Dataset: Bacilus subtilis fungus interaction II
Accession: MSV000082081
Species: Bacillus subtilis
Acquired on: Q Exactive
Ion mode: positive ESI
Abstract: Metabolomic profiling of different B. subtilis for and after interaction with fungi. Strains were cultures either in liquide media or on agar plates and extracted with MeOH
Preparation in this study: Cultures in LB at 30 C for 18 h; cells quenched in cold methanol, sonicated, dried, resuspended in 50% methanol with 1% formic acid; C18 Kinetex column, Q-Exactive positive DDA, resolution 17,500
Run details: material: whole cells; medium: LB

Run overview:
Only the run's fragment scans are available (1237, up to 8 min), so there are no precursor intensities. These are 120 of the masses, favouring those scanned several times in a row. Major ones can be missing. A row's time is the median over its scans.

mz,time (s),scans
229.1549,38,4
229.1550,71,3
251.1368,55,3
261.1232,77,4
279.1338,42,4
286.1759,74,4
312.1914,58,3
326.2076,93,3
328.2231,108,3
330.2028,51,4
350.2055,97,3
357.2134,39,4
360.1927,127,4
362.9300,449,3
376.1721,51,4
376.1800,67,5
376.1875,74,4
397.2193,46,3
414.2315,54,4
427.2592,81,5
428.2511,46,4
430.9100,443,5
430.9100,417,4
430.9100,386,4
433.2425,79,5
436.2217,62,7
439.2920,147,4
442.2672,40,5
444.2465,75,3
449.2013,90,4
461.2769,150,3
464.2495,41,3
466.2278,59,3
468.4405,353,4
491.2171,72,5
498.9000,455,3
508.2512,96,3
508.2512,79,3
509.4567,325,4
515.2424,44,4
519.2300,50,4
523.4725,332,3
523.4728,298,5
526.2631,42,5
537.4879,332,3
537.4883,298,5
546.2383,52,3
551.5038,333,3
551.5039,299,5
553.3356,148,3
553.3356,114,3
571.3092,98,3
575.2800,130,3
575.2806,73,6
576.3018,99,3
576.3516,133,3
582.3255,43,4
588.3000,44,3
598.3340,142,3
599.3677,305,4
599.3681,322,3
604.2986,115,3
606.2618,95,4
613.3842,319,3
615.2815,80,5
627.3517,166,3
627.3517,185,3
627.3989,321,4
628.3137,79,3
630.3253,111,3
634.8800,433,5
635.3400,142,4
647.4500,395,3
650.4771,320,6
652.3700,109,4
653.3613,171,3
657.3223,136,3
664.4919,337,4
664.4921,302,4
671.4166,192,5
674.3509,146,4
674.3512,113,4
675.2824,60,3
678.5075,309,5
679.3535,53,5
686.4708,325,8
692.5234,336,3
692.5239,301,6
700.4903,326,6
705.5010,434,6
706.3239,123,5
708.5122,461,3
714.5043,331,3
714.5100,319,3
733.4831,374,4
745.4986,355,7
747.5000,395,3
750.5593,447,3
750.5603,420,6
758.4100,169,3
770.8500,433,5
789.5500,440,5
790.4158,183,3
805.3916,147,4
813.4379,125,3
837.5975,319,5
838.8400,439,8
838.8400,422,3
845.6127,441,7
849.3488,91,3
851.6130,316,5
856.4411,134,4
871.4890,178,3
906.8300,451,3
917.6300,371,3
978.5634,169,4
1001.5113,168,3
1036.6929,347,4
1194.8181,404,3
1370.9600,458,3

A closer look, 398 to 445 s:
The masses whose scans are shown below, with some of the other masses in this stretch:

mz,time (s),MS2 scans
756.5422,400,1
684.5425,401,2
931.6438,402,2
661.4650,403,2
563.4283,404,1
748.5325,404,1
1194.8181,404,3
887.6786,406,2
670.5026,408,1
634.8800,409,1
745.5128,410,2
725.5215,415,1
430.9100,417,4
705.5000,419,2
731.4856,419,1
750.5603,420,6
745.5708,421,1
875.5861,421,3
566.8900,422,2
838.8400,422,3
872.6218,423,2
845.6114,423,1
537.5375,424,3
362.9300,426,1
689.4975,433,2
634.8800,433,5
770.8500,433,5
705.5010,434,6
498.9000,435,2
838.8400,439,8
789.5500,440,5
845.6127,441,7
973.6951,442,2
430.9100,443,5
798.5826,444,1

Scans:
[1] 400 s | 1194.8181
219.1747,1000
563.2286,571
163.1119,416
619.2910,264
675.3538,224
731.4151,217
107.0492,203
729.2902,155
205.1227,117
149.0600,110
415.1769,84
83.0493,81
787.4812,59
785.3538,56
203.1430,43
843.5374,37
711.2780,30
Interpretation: Likely Antioxidant 1010, CC(C)(C)c1cc(CCC(=O)OCC(COC(=O)CCc2cc(C(C)(C)C)c(O)c(C(C)(C)C)c2)(COC(=O)CCc2cc(C(C)(C)C)c(O)c(C(C)(C)C)c2)COC(=O)CCc2cc(C(C)(C)C)c(O)c(C(C)(C)C)c2)cc(C(C)(C)C)c1O (C73H108O12, [M+NH4]+). (p = 0.85).
Assigned peaks: 785.3538 C45H53O12+ | 731.4151 C44H59O9+ | 729.2902 C41H45O12+ | 675.3538 C40H51O9+ | 415.1769 C23H27O7+ | 219.1747 C15H23O+ (*Cc1cc(C(C)(C)C)c(O)c(C(C)(C)C)c1) | 205.1227 C13H17O2+ | 203.1430 C14H19O+ | 163.1119 C11H15O+ | 149.0600 C9H9O2+ | 107.0492 C7H7O+ hydroxybenzyl | 83.0493 C5H7O+
Ranked candidates for C73H108O12 [M+NH4]+: 85% Antioxidant 1010, CC(C)(C)c1cc(CCC(=O)OCC(COC(=O)CCc2cc(C(C)(C)C)c(O)c(C(C)(C)C)c2)(COC(=O)CCc2cc(C(C)(C)C)c(O)c(C(C)(C)C)c2)COC(=O)CCc2cc(C(C)(C)C)c(O)c(C(C)(C)C)c2)cc(C(C)(C)C)c1O | 15% other

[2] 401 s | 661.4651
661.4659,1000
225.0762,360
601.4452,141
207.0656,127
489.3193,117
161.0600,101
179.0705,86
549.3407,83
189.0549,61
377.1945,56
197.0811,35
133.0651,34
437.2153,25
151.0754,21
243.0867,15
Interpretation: Ion formula probably C37H66NaO8+. A better scan would help confirm this. (p = 0.63).
Assigned peaks: 661.4659 C37H66NaO8+ (precursor) | 601.4452 C35H62NaO6+ (C2H4O2 lost) | 549.3407 C29H50NaO8+ | 489.3193 C27H46NaO6+ | 437.2153 C21H34NaO8+ | 377.1945 C19H30NaO6+ | 243.0867 C11H15O6+ | 225.0762 C11H13O5+ | 207.0656 C11H11O4+ | 197.0811 C10H13O4+ | 189.0549 C11H9O3+ | 179.0705 C10H11O3+ | 161.0600 C10H9O2+ | 151.0754 C9H11O2+ | 133.0651 C9H9O+

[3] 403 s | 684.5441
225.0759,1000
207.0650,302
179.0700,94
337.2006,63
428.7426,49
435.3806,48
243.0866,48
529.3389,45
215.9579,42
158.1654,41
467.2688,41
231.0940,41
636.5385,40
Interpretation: Ion C39H74NO8+, likely [M+NH4]+ of C39H70O8; structure open. (p = 0.76).
Assigned peaks: 337.2006 C19H29O5+ | 243.0866 C11H15O6+ | 225.0759 C11H13O5+ | 207.0650 C11H11O4+ | 179.0700 C10H11O3+

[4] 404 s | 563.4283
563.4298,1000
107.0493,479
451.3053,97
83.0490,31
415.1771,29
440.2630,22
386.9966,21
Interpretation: Ion formula probably C32H60NaO6+. (p = 0.54).
Assigned peaks: 563.4298 C32H60NaO6+ (precursor) | 451.3053 C24H44NaO6+ | 107.0493 C7H7O+ | 83.0490 C5H7O+
Ranked candidates for C32H60O6 [M+Na]+: 10% tris(2-ethylhexyl) pentane-1,3,5-tricarboxylate, CCCCC(CC)COC(=O)CCC(CCC(=O)OCC(CC)CCCC)C(=O)OCC(CC)CCCC | 3% trioctyl pentane-1,1,1-tricarboxylate, CCCCCCCCOC(=O)C(CCCC)(C(=O)OCCCCCCCC)C(=O)OCCCCCCCC | 87% other

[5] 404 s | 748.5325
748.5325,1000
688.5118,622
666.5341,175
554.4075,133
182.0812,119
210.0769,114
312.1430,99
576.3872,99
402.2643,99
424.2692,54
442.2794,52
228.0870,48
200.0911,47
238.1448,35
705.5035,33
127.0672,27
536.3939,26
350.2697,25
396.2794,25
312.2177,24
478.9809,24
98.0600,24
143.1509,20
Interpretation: Ion formula probably C41H75NNaO9+. (p = 0.68).
Assigned peaks: 748.5325 C41H75NNaO9+ (precursor) | 688.5118 C39H71NNaO7+ (C2H4O2 lost) | 576.3872 C31H55NNaO7+ | 554.4075 C31H56NO7+ | 402.2643 C24H36NO4+ | 350.2697 C21H36NO3+ | 312.1430 C13H23NNaO6+ | 238.1448 C13H20NO3+ | 228.0870 C10H14NO5+ | 210.0769 C10H12NO4+ | 200.0911 C9H14NO4+ | 182.0812 C9H12NO3+

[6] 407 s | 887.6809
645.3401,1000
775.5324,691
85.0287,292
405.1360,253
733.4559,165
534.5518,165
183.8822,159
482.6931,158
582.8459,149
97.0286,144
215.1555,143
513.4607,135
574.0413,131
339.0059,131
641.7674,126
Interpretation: By mass alone: 97.0286 C5H5O2+, 85.0287 C4H5O2+. No confident formula. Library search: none.

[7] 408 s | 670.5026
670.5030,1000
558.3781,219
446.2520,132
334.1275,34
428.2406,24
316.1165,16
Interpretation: Formula candidates: C34H73NO9P+, score 0.40. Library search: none.

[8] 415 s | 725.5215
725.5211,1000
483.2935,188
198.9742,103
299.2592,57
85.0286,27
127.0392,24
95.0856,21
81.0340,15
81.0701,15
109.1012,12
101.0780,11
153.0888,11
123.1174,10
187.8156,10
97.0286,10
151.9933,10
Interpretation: By mass alone: 127.0392 C6H7O3+, 123.1174 C9H15+, 109.1012 C8H13+, 97.0286 C5H5O2+, 95.0856 C7H11+, 85.0286 C4H5O2+, 81.0701 C6H9+, 81.0340 C5H5O+. No confident formula. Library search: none.

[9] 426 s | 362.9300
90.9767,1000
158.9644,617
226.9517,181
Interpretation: Likely salt cluster ion. (p = 0.97)

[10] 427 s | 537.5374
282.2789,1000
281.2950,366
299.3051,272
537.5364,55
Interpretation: Likely N-[2-(hexadecanoylamino)ethyl]hexadecanamide, CCCCCCCCCCCCCCCC(=O)NCCNC(=O)CCCCCCCCCCCCCCC or a close isomer (C34H68N2O2, [M+H]+). (p = 0.73). Likely class: Fatty Acyls.
Assigned peaks: 537.5364 C34H69N2O2+ (precursor) | 299.3051 C18H39N2O+ | 282.2789 C18H36NO+ | 281.2950 C18H37N2+

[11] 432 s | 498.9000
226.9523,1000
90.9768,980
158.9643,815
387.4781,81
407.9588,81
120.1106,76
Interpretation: Likely salt cluster ion. (p = 0.96)

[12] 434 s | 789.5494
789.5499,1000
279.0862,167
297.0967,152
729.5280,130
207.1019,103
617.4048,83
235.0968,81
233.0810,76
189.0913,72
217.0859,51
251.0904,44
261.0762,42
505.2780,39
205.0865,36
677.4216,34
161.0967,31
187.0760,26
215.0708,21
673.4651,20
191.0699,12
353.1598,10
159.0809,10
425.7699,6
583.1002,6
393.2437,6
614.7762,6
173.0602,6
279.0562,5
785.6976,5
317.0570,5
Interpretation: Ion formula probably C44H78NaO10+. (p = 0.60).
Assigned peaks: 789.5499 C44H78NaO10+ (precursor) | 729.5280 C42H74NaO8+ (C2H4O2 lost) | 677.4216 C36H62NaO10+ | 673.4651 C38H66NaO8+ | 617.4048 C34H58NaO8+ | 505.2780 C26H42NaO8+ | 353.1598 C18H25O7+ | 297.0967 C14H17O7+ | 279.0862 C14H15O6+ | 261.0762 C14H13O5+ | 235.0968 C13H15O4+ | 233.0810 C13H13O4+ | 217.0859 C13H13O3+ | 215.0708 C13H11O3+ | 207.1019 C12H15O3+ | 205.0865 C12H13O3+ | 191.0699 C11H11O3+ | 189.0913 C12H13O2+ | 187.0760 C12H11O2+ | 161.0967 C11H13O+ | 159.0809 C11H11O+

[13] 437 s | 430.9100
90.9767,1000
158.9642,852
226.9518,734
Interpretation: Likely salt cluster ion. (p = 0.80)

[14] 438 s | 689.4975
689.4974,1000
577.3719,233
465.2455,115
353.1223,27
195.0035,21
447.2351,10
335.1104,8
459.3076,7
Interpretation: Formula candidates: C39H70NaO8+, score 0.38. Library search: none.

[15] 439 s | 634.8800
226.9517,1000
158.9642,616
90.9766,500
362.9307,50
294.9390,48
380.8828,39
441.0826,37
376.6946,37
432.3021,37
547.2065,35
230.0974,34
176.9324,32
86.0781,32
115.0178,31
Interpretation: Likely salt cluster ion. (p = 0.80)

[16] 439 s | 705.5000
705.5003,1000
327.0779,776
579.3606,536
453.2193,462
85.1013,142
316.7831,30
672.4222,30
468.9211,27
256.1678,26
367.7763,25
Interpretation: Ion formula probably C45H70O4P+. (p = 0.67).
Assigned peaks: 705.5003 C45H70O4P+ (precursor) | 579.3606 C36H52O4P+ | 453.2193 C27H34O4P+ | 327.0779 C18H16O4P+ | 85.1013 C6H13+
Ranked candidates for C45H69O4P [M+H]+: 9% tris(2-nonylphenyl) phosphate, CCCCCCCCCc1ccccc1OP(=O)(Oc1ccccc1CCCCCCCCC)Oc1ccccc1CCCCCCCCC | 7% tris[2-(7-methyloctyl)phenyl] phosphate, CC(C)CCCCCCc1ccccc1OP(=O)(Oc1ccccc1CCCCCCC(C)C)Oc1ccccc1CCCCCCC(C)C | 7% tris(4-nonylphenyl) phosphate, CCCCCCCCCc1ccc(OP(=O)(Oc2ccc(CCCCCCCCC)cc2)Oc2ccc(CCCCCCCCC)cc2)cc1 | 4% CCCCCCC(C)(C)c1ccc(OP(=O)(Oc2ccc(C(C)(C)CCCCCC)cc2)Oc2ccc(C(C)(C)CCCCCC)cc2)cc1 (in silico) | 73% other

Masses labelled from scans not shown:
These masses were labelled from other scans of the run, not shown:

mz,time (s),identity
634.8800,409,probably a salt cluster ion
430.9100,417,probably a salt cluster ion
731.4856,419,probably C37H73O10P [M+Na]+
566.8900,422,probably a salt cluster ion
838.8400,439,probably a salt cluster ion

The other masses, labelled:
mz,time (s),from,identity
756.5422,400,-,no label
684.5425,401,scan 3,probably C39H70O8 [M+NH4]+
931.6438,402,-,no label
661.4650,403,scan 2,tentatively C37H66NaO8+
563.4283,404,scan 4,tentatively C32H60NaO6+
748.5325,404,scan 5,tentatively C41H75NNaO9+
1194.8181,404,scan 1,"likely Antioxidant 1010, C73H108O12 [M+NH4]+, usually a lab contaminant"
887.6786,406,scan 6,no label
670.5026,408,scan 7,no label
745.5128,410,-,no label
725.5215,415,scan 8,no label
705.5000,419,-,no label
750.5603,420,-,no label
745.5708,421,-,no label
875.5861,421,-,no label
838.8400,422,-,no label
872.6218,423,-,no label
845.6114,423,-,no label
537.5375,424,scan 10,"likely N-[2-(hexadecanoylamino)ethyl]hexadecanamide or an isomer, C34H68N2O2 [M+H]+, usually a lab contaminant"
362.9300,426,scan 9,probably a salt cluster ion
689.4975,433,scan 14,no label
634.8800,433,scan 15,probably a salt cluster ion
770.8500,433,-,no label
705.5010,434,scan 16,tentatively C45H70O4P+
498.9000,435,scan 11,probably a salt cluster ion
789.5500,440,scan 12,tentatively C44H78NaO10+
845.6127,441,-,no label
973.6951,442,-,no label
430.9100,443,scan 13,probably a salt cluster ion
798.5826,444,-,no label